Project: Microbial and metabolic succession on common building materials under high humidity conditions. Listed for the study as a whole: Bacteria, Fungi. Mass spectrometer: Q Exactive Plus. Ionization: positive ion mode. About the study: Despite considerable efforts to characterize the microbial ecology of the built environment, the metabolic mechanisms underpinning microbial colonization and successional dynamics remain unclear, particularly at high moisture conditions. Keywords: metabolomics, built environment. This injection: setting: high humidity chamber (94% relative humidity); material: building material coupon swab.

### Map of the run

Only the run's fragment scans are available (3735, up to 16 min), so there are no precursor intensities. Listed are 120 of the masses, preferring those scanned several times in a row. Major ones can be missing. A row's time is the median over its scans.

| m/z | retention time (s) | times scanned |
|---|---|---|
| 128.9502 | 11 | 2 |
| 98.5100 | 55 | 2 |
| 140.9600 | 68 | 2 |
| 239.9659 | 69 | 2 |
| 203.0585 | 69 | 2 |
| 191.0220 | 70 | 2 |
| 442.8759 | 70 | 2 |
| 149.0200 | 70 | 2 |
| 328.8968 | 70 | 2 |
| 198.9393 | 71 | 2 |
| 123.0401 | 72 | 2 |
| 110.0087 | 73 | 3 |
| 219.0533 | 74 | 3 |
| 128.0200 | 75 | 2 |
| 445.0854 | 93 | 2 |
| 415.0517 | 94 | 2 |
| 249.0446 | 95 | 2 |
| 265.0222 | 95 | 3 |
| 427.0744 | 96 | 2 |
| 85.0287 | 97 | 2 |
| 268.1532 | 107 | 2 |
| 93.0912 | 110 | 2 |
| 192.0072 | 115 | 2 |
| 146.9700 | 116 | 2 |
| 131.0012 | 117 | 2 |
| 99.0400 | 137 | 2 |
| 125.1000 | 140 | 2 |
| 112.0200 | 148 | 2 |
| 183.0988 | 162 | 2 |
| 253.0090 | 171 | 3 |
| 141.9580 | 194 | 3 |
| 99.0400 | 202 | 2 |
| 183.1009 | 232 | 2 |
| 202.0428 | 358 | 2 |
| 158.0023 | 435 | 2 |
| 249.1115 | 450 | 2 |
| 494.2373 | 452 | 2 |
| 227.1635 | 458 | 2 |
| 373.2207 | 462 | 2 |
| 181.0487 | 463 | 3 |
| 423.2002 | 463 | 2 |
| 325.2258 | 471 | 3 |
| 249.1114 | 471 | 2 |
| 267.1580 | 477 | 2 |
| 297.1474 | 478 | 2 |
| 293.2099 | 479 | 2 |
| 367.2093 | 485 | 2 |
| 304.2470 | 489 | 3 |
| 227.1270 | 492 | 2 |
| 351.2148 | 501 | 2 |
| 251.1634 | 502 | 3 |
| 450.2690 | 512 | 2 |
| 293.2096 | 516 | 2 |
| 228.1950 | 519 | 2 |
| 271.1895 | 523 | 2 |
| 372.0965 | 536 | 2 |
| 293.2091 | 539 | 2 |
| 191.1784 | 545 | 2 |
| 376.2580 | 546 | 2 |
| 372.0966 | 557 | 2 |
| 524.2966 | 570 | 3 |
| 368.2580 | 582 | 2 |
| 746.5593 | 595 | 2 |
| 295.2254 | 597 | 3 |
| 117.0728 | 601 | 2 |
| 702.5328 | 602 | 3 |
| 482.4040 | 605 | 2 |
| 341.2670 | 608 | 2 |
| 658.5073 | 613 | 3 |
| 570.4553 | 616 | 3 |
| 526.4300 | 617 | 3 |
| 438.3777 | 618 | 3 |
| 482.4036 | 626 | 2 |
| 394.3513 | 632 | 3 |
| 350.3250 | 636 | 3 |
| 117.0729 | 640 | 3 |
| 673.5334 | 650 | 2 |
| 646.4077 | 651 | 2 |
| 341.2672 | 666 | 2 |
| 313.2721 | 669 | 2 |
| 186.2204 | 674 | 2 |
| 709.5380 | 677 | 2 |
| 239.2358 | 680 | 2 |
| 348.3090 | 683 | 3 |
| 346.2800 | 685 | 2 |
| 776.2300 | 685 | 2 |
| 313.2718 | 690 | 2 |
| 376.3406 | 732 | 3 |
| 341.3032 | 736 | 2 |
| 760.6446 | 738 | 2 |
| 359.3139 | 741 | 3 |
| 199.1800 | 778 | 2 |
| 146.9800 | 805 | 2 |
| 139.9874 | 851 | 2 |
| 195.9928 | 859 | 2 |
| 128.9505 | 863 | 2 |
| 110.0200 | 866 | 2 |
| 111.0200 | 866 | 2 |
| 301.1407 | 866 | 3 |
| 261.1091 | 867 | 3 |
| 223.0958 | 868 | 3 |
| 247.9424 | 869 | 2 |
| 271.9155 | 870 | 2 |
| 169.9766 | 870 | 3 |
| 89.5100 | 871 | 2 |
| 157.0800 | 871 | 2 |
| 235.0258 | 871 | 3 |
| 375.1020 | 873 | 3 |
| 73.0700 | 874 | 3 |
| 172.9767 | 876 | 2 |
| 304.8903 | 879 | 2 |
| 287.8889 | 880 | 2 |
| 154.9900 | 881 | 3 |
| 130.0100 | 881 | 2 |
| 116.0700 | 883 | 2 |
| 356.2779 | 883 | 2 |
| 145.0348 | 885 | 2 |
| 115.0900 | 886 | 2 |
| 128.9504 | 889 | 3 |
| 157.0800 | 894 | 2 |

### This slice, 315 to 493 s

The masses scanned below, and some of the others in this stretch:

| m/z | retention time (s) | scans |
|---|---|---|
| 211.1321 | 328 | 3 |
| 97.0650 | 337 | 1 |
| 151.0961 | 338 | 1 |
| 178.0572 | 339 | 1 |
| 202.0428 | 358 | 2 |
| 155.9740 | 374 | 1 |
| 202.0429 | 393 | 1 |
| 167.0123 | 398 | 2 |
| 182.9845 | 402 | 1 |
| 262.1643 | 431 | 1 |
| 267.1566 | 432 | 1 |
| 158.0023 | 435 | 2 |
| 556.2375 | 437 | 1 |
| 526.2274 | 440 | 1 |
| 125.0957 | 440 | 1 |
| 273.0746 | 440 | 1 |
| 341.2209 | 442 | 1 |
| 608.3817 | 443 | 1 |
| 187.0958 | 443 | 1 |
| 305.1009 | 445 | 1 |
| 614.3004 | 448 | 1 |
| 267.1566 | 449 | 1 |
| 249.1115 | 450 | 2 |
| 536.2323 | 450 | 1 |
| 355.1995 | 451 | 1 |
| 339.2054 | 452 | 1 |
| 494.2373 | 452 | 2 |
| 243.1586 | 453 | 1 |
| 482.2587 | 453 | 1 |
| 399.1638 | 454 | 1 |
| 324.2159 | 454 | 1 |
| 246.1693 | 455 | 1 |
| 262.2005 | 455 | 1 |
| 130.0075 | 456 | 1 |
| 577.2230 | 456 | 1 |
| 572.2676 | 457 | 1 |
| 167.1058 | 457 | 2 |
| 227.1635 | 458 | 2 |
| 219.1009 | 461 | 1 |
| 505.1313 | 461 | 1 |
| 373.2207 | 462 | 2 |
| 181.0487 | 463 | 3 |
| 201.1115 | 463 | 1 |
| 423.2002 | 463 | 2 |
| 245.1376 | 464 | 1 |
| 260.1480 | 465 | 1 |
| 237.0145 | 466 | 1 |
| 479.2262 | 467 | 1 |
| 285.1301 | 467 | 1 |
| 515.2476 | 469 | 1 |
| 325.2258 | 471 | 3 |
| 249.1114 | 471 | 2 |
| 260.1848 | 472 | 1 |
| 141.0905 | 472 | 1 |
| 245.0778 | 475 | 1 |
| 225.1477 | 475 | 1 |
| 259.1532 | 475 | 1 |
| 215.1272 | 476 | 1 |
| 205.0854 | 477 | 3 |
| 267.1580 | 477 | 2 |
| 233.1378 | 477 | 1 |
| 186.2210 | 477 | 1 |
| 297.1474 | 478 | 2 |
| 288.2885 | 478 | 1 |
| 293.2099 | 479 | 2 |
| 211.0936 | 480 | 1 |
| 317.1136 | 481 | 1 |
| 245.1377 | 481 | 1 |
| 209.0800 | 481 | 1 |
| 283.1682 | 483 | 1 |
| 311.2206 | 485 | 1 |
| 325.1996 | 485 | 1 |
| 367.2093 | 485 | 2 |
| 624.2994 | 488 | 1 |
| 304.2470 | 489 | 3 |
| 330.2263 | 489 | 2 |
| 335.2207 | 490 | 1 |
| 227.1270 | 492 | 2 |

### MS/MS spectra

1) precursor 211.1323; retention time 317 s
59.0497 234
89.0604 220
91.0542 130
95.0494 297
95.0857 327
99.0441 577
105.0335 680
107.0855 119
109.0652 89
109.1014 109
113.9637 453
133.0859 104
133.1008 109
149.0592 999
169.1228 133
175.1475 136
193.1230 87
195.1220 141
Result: C12H19O3+; most likely C12H18O3 as [M+H]+. No structure assigned. Estimated probability 0.89.
Peak formulas, by exact mass: 59.0497 = C3H7O+ loss of C9H12O2; 91.0542 = C7H7+ loss of C5H12O3; 95.0494 = C6H7O+ loss of C6H12O2; 95.0857 = C7H11+ loss of C5H8O3; 99.0441 = C5H7O2+ loss of C7H12O; 105.0335 = C7H5O+; 107.0855 = C8H11+ loss of C4H8O3; 109.0652 = C7H9O+ loss of C5H10O2; 109.1014 = C8H13+ loss of C4H6O3; 133.1008 = C10H13+ loss of C2H6O3; 149.0592 = C9H9O2+; 169.1228 = C10H17O2+ loss of C2H2O; 193.1230 = C12H17O2+ loss of H2O

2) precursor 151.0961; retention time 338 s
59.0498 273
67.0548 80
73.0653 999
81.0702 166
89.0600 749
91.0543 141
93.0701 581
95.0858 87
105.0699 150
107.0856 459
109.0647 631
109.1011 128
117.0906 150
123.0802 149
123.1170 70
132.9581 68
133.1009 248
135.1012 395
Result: C6H15O4+; most likely C6H14O4 as [M+H]+. No structure assigned.

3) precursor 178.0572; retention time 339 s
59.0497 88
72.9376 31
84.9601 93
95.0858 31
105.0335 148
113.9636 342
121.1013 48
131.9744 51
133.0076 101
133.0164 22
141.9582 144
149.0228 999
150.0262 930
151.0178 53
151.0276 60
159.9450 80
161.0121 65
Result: Mass differences fit C2H4 to 150.0262.

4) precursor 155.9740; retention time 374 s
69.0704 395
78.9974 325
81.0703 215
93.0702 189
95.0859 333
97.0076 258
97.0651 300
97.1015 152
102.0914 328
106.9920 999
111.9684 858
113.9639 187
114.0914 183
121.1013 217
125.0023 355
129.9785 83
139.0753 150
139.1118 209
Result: Mass differences fit C2H2O to 113.9639.

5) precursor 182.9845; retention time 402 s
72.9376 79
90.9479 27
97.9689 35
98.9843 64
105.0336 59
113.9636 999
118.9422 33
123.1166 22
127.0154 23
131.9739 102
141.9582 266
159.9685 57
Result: Reads as inorganic or metal-containing ion. Estimated probability 0.80.

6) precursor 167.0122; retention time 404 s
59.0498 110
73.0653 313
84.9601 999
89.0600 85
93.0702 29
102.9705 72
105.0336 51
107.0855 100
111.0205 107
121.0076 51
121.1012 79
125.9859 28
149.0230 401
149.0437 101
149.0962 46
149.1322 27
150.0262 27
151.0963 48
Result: Small ions: 59.0498 C3H7O+.

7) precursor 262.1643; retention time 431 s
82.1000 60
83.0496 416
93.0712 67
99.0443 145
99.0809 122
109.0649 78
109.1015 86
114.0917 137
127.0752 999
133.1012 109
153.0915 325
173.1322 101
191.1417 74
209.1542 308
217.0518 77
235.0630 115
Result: C12H24NO5+; most likely C12H20O5 as [M+NH4]+. No structure assigned. Estimated probability 0.85.
Peak formulas, by exact mass: 83.0496 = C5H7O+ loss of C7H17NO4; 99.0443 = C5H7O2+ loss of C7H17NO3; 99.0809 = C6H11O+ loss of C6H13NO4; 109.0649 = C7H9O+; 109.1015 = C8H13+ loss of C4H11NO5; 127.0752 = C7H11O2+ loss of C5H13NO3; 133.1012 = C10H13+; 153.0915 = C9H13O2+

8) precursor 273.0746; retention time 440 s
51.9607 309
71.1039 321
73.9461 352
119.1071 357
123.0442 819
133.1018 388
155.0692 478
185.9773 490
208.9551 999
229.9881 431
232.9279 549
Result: Ion formula probably C15H13O5+. A better scan would help confirm this.

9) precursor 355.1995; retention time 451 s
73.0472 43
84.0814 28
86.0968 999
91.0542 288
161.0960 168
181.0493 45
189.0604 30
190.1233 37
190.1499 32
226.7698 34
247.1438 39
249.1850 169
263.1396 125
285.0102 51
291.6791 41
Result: C21H27N2O3+; most likely C21H27N2O3 as [M]+. No structure assigned. A better scan would help confirm this. Estimated probability 0.79.
Peak formulas, by exact mass: 86.0968 = C5H12N+; 91.0542 = C7H7+; 161.0960 = C11H13O+ loss of C10H14N2O2; 263.1396 = C14H19N2O3+ loss of C7H8
Chance of each structure for C21H27N2O3 [M]+: C[N+](C)(C)C(Cc1ccccc1)C(=O)NC(Cc1ccccc1)C(=O)O (in silico) (16%); none of these (84%)

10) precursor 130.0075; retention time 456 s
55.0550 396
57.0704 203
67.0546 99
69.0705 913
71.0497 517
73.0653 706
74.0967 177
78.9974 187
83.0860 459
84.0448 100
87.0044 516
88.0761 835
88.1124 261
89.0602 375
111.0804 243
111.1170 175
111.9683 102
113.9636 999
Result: Unassigned.

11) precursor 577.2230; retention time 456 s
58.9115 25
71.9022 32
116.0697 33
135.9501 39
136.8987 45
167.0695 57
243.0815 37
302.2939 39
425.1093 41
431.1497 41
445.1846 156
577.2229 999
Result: Ion formula probably C27H38NaO12+. Estimated probability 0.86.
Peak formulas, by exact mass: 167.0695 = C9H11O3+; 425.1093 = C19H21O11+ loss of C8H17NaO; 431.1497 = C17H28NaO11+ loss of C10H10O; 577.2229 = C27H38NaO12+ precursor
Chance of each structure for C27H38O12 [M+Na]+: Ssioriside, COc1cc(CC(CO)C(COC2OCC(O)C(O)C2O)Cc2cc(OC)c(O)c(OC)c2)cc(OC)c1O (46%); none of these (54%)

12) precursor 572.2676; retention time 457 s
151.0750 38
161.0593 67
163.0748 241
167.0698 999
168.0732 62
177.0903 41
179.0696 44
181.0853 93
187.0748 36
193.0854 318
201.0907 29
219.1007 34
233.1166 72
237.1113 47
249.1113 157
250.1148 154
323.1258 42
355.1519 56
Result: [M+NH4]+ of C27H38O12; a weak lead is Ssioriside, COc1cc(CC(CO)C(COC2OCC(O)C(O)C2O)Cc2cc(OC)c(O)c(OC)c2)cc(OC)c1O or something close to it. Estimated probability 0.67. Class: Lignan glycosides.
Peak formulas, by exact mass: 161.0593 = C10H9O2+; 163.0748 = C10H11O2+; 167.0698 = C9H11O3+; 177.0903 = C11H13O2+; 179.0696 = C10H11O3+; 181.0853 = C10H13O3+; 193.0854 = C11H13O3+; 233.1166 = C14H17O3+; 237.1113 = C13H17O4+; 249.1113 = C14H17O4+

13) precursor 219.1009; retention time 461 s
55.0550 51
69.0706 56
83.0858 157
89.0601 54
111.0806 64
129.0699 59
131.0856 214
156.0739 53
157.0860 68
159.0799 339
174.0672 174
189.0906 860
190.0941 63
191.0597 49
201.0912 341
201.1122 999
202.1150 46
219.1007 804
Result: Ion formula C13H15O3+; adduct and structure open. Estimated probability 0.99.
Peak formulas, by exact mass: 55.0550 = C4H7+ loss of C9H8O3; 69.0706 = C5H9+ loss of C8H6O3; 83.0858 = C6H11+ loss of C7H4O3; 111.0806 = C7H11O+ loss of C6H4O2; 129.0699 = C10H9+ loss of C3H6O3; 131.0856 = C10H11+ loss of C3H4O3; 159.0799 = C11H11O+ loss of C2H4O2; 174.0672 = C11H10O2+•; 189.0906 = C12H13O2+ loss of CH2O; 201.0912 = C13H13O2+ loss of H2O; 219.1007 = C13H15O3+ precursor

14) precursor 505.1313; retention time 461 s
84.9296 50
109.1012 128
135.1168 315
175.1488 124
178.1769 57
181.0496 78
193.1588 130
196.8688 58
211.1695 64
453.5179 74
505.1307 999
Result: C22H26NaO12+; most likely C22H26O12 as [M+Na]+. No structure assigned. Another ion of the same compound would help confirm this. Estimated probability 0.83.
Peak formulas, by exact mass: 109.1012 = C8H13+; 135.1168 = C10H15+; 175.1488 = C13H19+; 181.0496 = C9H9O4+; 193.1588 = C13H21O+; 505.1307 = C22H26NaO12+ precursor

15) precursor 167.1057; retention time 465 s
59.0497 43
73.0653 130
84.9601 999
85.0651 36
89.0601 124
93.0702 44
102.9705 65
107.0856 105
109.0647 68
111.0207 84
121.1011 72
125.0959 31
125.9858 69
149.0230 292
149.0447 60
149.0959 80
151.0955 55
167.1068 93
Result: C10H15O2+; most likely C10H14O2 as [M+H]+. No structure assigned. Some main peaks are unassigned, so the spectrum may be mixed.

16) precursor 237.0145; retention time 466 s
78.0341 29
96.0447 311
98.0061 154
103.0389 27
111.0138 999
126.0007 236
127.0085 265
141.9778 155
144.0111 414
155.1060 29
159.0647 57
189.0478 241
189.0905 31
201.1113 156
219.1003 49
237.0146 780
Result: Ion formula probably C10H9N2OS2+. Estimated probability 0.64.
Peak formulas, by exact mass: 96.0447 = C5H6NO+ loss of C5H3NS2; 98.0061 = C4H4NS+ loss of C6H5NOS; 111.0138 = C5H5NS+•; 126.0007 = C5H4NOS+ loss of C5H5NS; 127.0085 = C5H5NOS+•; 141.9778 = C5H4NS2+ loss of C5H5NO; 189.0478 = C10H9N2S+ loss of OS; 237.0146 = C10H9N2OS2+ precursor
Chance of each structure for C10H8N2OS2 [M+H]+: 1-oxido-2-(pyridin-2-yldisulfanyl)pyridin-1-ium, [O-][n+]1ccccc1SSc1ccccn1 (16%); 2-pyridin-2-ylsulfinylsulfanylpyridine, [O-][S+](Sc1ccccn1)c1ccccn1 (7%); none of these (77%)

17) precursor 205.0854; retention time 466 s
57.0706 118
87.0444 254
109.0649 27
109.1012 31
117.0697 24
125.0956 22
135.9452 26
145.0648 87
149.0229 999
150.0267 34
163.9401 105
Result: [M+H-H2O]+ of C12H14O4; best candidate, uncertain: Monobutyl phthalate, CCCCOC(=O)c1ccccc1C(=O)O. Estimated probability 0.65.
Peak formulas, by exact mass: 57.0706 = C4H9+ loss of C8H4O3; 87.0444 = C4H7O2+ loss of C8H6O; 145.0648 = C10H9O+ loss of C2H4O2; 149.0229 = C8H5O3+ loss of C4H8
Chance of each structure for C12H14O4 [M+H-H2O]+: Monobutyl phthalate, CCCCOC(=O)c1ccccc1C(=O)O (65%); none of these (35%)

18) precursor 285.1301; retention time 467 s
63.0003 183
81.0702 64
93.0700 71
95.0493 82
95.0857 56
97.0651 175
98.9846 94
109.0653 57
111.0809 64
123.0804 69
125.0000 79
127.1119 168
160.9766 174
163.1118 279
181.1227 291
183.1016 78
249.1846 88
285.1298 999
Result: Probably MG 9:1;O2, C12H22O6, as [M+Na]+. Another ion of the same compound would help confirm this. Estimated probability 0.72.
Peak formulas, by exact mass: 81.0702 = C6H9+; 93.0700 = C7H9+; 95.0493 = C6H7O+; 95.0857 = C7H11+ loss of C5H11NaO6; 97.0651 = C6H9O+ loss of C6H13NaO5; 109.0653 = C7H9O+; 111.0809 = C7H11O+ loss of C5H11NaO5; 123.0804 = C8H11O+; 127.1119 = C8H15O+ loss of C4H7NaO5; 163.1118 = C11H15O+; 181.1227 = C11H17O2+; 183.1016 = C10H15O3+; 285.1298 = C12H22NaO6+ precursor

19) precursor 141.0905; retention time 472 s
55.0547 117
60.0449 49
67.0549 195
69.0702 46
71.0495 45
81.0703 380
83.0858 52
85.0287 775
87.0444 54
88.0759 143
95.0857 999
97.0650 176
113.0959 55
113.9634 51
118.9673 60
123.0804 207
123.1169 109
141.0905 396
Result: C8H13O2+; most likely C8H12O2 as [M+H]+. No structure assigned. Estimated probability 0.77.
Peak formulas, by exact mass: 55.0547 = C4H7+ loss of C4H6O2; 67.0549 = C5H7+ loss of C3H6O2; 69.0702 = C5H9+ loss of C3H4O2; 71.0495 = C4H7O+ loss of C4H6O; 81.0703 = C6H9+ loss of C2H4O2; 83.0858 = C6H11+ loss of C2H2O2; 85.0287 = C4H5O2+ loss of C4H8; 87.0444 = C4H7O2+ loss of C4H6; 95.0857 = C7H11+ loss of CH2O2; 97.0650 = C6H9O+ loss of C2H4O; 113.0959 = C7H13O+ loss of CO; 123.0804 = C8H11O+ loss of H2O; 141.0905 = C8H13O2+ precursor

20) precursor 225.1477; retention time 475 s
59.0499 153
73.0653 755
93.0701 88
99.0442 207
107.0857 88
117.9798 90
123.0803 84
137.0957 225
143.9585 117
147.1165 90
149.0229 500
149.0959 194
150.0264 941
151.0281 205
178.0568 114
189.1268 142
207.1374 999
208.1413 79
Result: C13H21O3+; most likely C13H20O3 as [M+H]+. No structure assigned. Estimated probability 0.93.
Peak formulas, by exact mass: 59.0499 = C3H7O+ loss of C10H14O2; 73.0653 = C4H9O+ loss of C9H12O2; 93.0701 = C7H9+ loss of C6H12O3; 99.0442 = C5H7O2+ loss of C8H14O; 107.0857 = C8H11+ loss of C5H10O3; 123.0803 = C8H11O+ loss of C5H10O2; 137.0957 = C9H13O+ loss of C4H8O2; 147.1165 = C11H15+ loss of C2H6O3; 149.0959 = C10H13O+ loss of C3H8O2; 189.1268 = C13H17O+ loss of 2 H2O; 207.1374 = C13H19O2+ loss of H2O

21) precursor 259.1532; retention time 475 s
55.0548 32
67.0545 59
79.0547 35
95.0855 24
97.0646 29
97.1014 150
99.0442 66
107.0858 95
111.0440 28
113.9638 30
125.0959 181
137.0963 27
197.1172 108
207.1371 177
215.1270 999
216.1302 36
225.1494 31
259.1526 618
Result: [M+H]+ of C13H22O5; best candidate, uncertain: 1,4,7-trioxacyclohexadecane-8,16-dione, O=C1CCCCCCCC(=O)OCCOCCO1. Estimated probability 0.52.
Peak formulas, by exact mass: 67.0545 = C5H7+ loss of C8H16O5; 97.1014 = C7H13+ loss of C6H10O5; 99.0442 = C5H7O2+ loss of C8H16O3; 107.0858 = C8H11+ loss of C5H12O5; 125.0959 = C8H13O+ loss of C5H10O4; 197.1172 = C11H17O3+ loss of C2H6O2; 215.1270 = C11H19O4+ loss of C2H4O; 259.1526 = C13H23O5+ precursor
Chance of each structure: 1,4,7-trioxacyclohexadecane-8,16-dione, O=C1CCCCCCCC(=O)OCCOCCO1 as [M+H]+ (52%); 9-[2-(2-hydroxyethoxy)ethoxy]-9-oxononanoic acid, O=C(O)CCCCCCCC(=O)OCCOCCO as [M+H-H2O]+ (5%); bis(2-hydroxyethyl) nonanedioate, O=C(CCCCCCCC(=O)OCCO)OCCO as [M+H-H2O]+ (4%); none of these (39%)

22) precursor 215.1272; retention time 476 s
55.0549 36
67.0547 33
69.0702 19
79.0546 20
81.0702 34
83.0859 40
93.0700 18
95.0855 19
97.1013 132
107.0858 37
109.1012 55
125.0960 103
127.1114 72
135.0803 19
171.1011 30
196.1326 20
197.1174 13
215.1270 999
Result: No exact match. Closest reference: Azelaic acid, O=C(O)CCCCCCCC(=O)O ([M+H]+ 189.1121), shifted by +26.0157 (+C2H2). Ion C11H19O4+, neutral C11H18O4. The link is tentative.
Peak formulas, by exact mass: 55.0549 = C4H7+ loss of C7H12O4; 67.0547 = C5H7+ loss of C6H12O4; 69.0702 = C5H9+ loss of C6H10O4; 79.0546 = C6H7+ loss of C5H12O4; 81.0702 = C6H9+ loss of C5H10O4; 83.0859 = C6H11+ loss of C5H8O4; 93.0700 = C7H9+ loss of C4H10O4; 95.0855 = C7H11+ loss of C4H8O4; 97.1013 = C7H13+ loss of C4H6O4; 107.0858 = C8H11+ loss of C3H8O4; 109.1012 = C8H13+ loss of C3H6O4; 125.0960 = C8H13O+ loss of C3H6O3; 127.1114 = C8H15O+ loss of C3H4O3; 135.0803 = C9H11O+; 171.1011 = C9H15O3+ loss of C2H4O; 197.1174 = C11H17O3+ loss of H2O; 215.1270 = C11H19O4+ precursor

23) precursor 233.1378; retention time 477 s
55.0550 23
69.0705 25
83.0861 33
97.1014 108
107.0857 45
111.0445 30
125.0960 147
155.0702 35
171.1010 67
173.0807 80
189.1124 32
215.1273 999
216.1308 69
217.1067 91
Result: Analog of Azelaic acid (O=C(O)CCCCCCCC(=O)O); mass difference +44.0262, +C2H4O. That gives C11H20O5 ([M+H]+). The scaffold is a hypothesis.
Peak formulas, by exact mass: 55.0550 = C4H7+ loss of C7H14O5; 69.0705 = C5H9+ loss of C6H12O5; 83.0861 = C6H11+ loss of C5H10O5; 97.1014 = C7H13+ loss of C4H8O5; 107.0857 = C8H11+; 125.0960 = C8H13O+ loss of C3H8O4; 171.1010 = C9H15O3+ loss of C2H6O2; 215.1273 = C11H19O4+ loss of H2O

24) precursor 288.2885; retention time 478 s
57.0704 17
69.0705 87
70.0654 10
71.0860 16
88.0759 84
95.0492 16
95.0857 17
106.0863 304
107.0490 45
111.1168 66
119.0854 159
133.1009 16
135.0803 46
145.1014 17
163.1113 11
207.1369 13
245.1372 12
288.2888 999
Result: Ion formula C17H38NO2+; adduct and structure open. Estimated probability 0.95.
Peak formulas, by exact mass: 57.0704 = C4H9+; 69.0705 = C5H9+; 71.0860 = C5H11+; 88.0759 = C4H10NO+; 95.0857 = C7H11+; 106.0863 = C4H12NO2+ loss of C13H26; 111.1168 = C8H15+; 288.2888 = C17H38NO2+ precursor

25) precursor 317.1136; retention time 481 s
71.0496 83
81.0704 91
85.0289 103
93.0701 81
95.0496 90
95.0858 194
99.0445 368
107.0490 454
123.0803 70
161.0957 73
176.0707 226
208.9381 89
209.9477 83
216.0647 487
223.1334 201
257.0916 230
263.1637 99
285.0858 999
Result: Ion formula probably C16H17N2O5+. The call may need more than this one scan. Estimated probability 0.57.
Peak formulas, by exact mass: 71.0496 = C4H7O+; 81.0704 = C6H9+; 85.0289 = C4H5O2+; 93.0701 = C7H9+; 95.0496 = C6H7O+; 95.0858 = C7H11+; 99.0445 = C5H7O2+; 107.0490 = C7H7O+; 123.0803 = C8H11O+ loss of C8H6N2O4; 161.0957 = C11H13O+ loss of C5H4N2O4; 176.0707 = C10H10NO2+ loss of C6H7NO3; 216.0647 = C12H10NO3+ loss of C4H7NO2; 257.0916 = C14H13N2O3+ loss of C2H4O2; 285.0858 = C15H13N2O4+ loss of CH4O
Chance of each structure for C16H16N2O5 [M+H]+: O=C(O)CCC(NC(=O)C=Cc1c[nH]c2ccccc12)C(=O)O (in silico) (7%); O=C(O)CCC(NC(=O)C=Cc1cc2ccccc2[nH]1)C(=O)O (in silico) (3%); none of these (90%)

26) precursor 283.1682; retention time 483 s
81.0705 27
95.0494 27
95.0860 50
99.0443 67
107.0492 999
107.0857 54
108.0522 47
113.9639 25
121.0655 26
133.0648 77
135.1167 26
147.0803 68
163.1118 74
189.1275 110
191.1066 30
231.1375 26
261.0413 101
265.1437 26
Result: Ion formula C19H23O2+; adduct and structure open. Estimated probability 1.00.
Peak formulas, by exact mass: 95.0860 = C7H11+ loss of C12H12O2; 99.0443 = C5H7O2+ loss of C14H16; 107.0492 = C7H7O+ loss of C12H16O; 107.0857 = C8H11+ loss of C11H12O2; 133.0648 = C9H9O+ loss of C10H14O; 147.0803 = C10H11O+ loss of C9H12O; 163.1118 = C11H15O+ loss of C8H8O; 189.1275 = C13H17O+ loss of C6H6O
Chance of each structure for C19H24O3 [M+H-H2O]+: Centrolobol, Oc1ccc(CCCCC(O)CCc2ccc(O)cc2)cc1 (10%); none of these (90%)

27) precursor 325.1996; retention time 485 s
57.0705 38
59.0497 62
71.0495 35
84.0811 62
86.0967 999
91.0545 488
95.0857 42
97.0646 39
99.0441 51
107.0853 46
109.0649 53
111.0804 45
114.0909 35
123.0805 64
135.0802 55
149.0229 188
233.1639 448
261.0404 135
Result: Small ions: 135.0802 C9H11O+, 123.0805 C8H11O+, 109.0649 C7H9O+, 99.0441 C5H7O2+, 91.0545 C7H7+, 86.0967 C5H12N+, 84.0811 C5H10N+, 59.0497 C3H7O+. Possible markers: 91.0545 (benzyl or tropylium), 86.0967 (leucine or isoleucine immonium).

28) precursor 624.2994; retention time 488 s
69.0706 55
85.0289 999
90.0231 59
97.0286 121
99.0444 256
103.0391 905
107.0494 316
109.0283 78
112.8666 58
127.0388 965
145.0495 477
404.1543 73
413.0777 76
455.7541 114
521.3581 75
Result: C31H46NO12+; most likely C31H42O12 as [M+NH4]+. No structure assigned. Estimated probability 0.92.
Peak formulas, by exact mass: 69.0706 = C5H9+; 85.0289 = C4H5O2+; 97.0286 = C5H5O2+; 99.0444 = C5H7O2+; 103.0391 = C4H7O3+; 107.0494 = C7H7O+; 109.0283 = C6H5O2+; 127.0388 = C6H7O3+; 145.0495 = C6H9O4+; 404.1543 = C17H26NO10+
Chance of each structure for C31H42O12 [M+NH4]+: CC(O)(CC(=O)O)CC(=O)OCC1OC(OC(CCCCc2ccc(O)cc2)CCc2ccc(O)cc2)C(O)C(O)C1O (in silico) (15%); none of these (85%)

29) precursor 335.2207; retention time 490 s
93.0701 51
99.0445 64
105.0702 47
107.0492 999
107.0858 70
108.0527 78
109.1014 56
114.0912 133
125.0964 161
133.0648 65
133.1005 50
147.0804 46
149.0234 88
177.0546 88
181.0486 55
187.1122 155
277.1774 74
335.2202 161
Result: C20H31O4+; most likely C20H30O4 as [M+H]+. No structure assigned. Estimated probability 0.94.
Peak formulas, by exact mass: 93.0701 = C7H9+; 99.0445 = C5H7O2+; 105.0702 = C8H9+; 107.0492 = C7H7O+; 107.0858 = C8H11+; 109.1014 = C8H13+; 125.0964 = C8H13O+; 133.0648 = C9H9O+; 133.1005 = C10H13+; 147.0804 = C10H11O+ loss of C10H20O3; 149.0234 = C8H5O3+ loss of C12H26O; 177.0546 = C10H9O3+ loss of C10H22O; 181.0486 = C9H9O4+ loss of C11H22; 187.1122 = C13H15O+ loss of C7H16O3; 335.2202 = C20H31O4+ precursor

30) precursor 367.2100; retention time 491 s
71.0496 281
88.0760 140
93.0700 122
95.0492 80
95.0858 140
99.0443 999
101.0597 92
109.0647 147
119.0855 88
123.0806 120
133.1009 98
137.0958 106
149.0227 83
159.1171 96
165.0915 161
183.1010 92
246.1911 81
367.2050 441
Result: Ion formula probably C18H32NaO6+. Estimated probability 0.56.
Peak formulas, by exact mass: 71.0496 = C4H7O+; 93.0700 = C7H9+; 95.0492 = C6H7O+; 95.0858 = C7H11+; 99.0443 = C5H7O2+; 101.0597 = C5H9O2+; 109.0647 = C7H9O+; 119.0855 = C9H11+; 123.0806 = C8H11O+; 133.1009 = C10H13+; 137.0958 = C9H13O+; 149.0227 = C8H5O3+; 159.1171 = C12H15+; 165.0915 = C10H13O2+; 183.1010 = C10H15O3+ loss of C8H17NaO3; 367.2050 = C18H32NaO6+ precursor

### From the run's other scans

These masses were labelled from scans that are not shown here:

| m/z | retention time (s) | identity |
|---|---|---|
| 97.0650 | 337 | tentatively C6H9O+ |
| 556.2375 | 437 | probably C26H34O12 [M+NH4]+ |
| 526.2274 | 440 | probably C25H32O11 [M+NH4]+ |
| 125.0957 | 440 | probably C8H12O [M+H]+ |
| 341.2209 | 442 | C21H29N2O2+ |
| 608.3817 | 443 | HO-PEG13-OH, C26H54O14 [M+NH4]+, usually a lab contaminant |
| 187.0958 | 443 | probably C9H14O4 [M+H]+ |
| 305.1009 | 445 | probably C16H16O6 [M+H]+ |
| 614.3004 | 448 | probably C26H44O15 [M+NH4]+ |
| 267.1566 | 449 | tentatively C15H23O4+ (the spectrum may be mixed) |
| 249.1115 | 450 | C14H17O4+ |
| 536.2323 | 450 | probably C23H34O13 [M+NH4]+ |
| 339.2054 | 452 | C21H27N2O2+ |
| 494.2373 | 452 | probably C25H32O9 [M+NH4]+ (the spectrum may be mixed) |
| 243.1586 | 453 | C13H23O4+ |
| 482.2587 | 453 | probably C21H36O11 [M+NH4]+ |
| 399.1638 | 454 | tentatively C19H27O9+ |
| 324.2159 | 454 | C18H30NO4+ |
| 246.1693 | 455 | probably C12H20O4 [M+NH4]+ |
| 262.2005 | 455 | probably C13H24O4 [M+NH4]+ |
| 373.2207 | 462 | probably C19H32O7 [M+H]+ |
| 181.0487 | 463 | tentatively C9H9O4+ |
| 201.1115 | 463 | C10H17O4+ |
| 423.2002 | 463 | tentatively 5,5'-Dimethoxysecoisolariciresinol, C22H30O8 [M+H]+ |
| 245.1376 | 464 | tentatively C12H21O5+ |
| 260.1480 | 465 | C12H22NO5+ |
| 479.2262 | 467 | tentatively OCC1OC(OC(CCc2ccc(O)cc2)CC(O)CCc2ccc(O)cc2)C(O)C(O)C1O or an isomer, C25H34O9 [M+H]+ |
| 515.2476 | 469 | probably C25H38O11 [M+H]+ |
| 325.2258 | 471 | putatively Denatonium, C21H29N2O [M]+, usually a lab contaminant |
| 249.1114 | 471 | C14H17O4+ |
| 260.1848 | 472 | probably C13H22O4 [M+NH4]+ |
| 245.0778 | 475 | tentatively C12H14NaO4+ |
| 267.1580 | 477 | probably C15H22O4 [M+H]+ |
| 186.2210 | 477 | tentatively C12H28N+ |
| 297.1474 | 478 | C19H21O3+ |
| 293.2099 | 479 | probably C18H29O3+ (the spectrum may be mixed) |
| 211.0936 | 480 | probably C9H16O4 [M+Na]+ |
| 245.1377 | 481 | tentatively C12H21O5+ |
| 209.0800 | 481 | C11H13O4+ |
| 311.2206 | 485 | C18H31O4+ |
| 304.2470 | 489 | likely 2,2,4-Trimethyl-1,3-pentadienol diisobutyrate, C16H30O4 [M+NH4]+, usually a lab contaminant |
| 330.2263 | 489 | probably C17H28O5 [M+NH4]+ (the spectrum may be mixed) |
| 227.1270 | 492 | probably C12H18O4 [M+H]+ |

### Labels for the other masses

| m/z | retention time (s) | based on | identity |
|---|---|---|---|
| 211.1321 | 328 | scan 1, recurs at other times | probably C12H18O3 [M+H]+ (perhaps background, or a peak's tail) |
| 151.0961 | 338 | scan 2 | probably C6H14O4 [M+H]+ |
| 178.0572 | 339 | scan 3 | unassigned |
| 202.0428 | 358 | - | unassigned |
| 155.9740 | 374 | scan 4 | unassigned |
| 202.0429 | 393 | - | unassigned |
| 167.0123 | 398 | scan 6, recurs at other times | unassigned (perhaps background, or a peak's tail) |
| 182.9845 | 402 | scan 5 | probably an inorganic or metal-containing ion |
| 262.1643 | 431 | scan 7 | probably C12H20O5 [M+NH4]+ |
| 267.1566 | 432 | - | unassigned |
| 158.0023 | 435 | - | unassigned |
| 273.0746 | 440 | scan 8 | tentatively C15H13O5+ |
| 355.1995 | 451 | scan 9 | probably C21H27N2O3 [M]+ |
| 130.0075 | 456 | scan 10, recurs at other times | unassigned (perhaps background, or a peak's tail) |
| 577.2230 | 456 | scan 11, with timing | probably [M+Na]+ of the molecule that gives 572.2676 (tentatively Ssioriside or an isomer) |
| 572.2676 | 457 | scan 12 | tentatively Ssioriside or an isomer, C27H38O12 [M+NH4]+ |
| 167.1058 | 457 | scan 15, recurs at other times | probably C10H14O2 [M+H]+ (the spectrum may be mixed) (perhaps background, or a peak's tail) |
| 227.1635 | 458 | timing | probably [M+H-H2O]+ of the molecule that gives 262.2005 (C13H24O4) |
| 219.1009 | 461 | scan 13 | C13H15O3+ |
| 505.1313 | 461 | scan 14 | probably C22H26O12 [M+Na]+ |
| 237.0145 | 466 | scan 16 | tentatively C10H9N2OS2+ |
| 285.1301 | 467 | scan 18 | likely MG 9:1;O2, C12H22O6 [M+Na]+ |
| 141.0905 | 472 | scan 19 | probably C8H12O2 [M+H]+ |
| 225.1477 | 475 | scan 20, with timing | probably [M+H-H2O]+ of the molecule that gives 260.1848 (C13H22O4) |
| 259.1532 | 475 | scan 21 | tentatively 1,4,7-trioxacyclohexadecane-8,16-dione, C13H22O5 [M+H]+, usually a lab contaminant |
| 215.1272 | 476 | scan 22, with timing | probably [M+H-H2O]+ of the molecule that gives 233.1378 (C11H20O5) |
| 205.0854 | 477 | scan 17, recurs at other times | tentatively Monobutyl phthalate, C12H14O4 [M+H-H2O]+, usually a lab contaminant (perhaps background, or a peak's tail) |
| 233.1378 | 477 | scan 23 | probably C11H20O5 [M+H]+ |
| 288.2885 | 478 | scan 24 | C17H38NO2+ |
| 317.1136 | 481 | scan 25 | tentatively C16H17N2O5+ |
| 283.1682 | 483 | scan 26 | C19H23O2+ |
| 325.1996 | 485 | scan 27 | unassigned |
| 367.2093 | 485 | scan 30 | tentatively C18H32NaO6+ |
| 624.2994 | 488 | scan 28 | probably C31H42O12 [M+NH4]+ |
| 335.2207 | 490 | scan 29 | probably C20H30O4 [M+H]+ |

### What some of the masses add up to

- At 455 s, 2 masses probably come from one molecule, C13H24O4: 262.2005 [M+NH4]+ and 227.1635 [M+H-H2O]+.
- At 457 s, 2 masses probably come from one molecule, tentatively Ssioriside or an isomer (C27H38O12): 572.2676 [M+NH4]+ and 577.2230 [M+Na]+.
- At 472 s, 2 masses probably come from one molecule, C13H22O4: 260.1848 [M+NH4]+ and 225.1477 [M+H-H2O]+.
- At 477 s, 2 masses probably come from one molecule, C11H20O5: 233.1378 [M+H]+ and 215.1272 [M+H-H2O]+.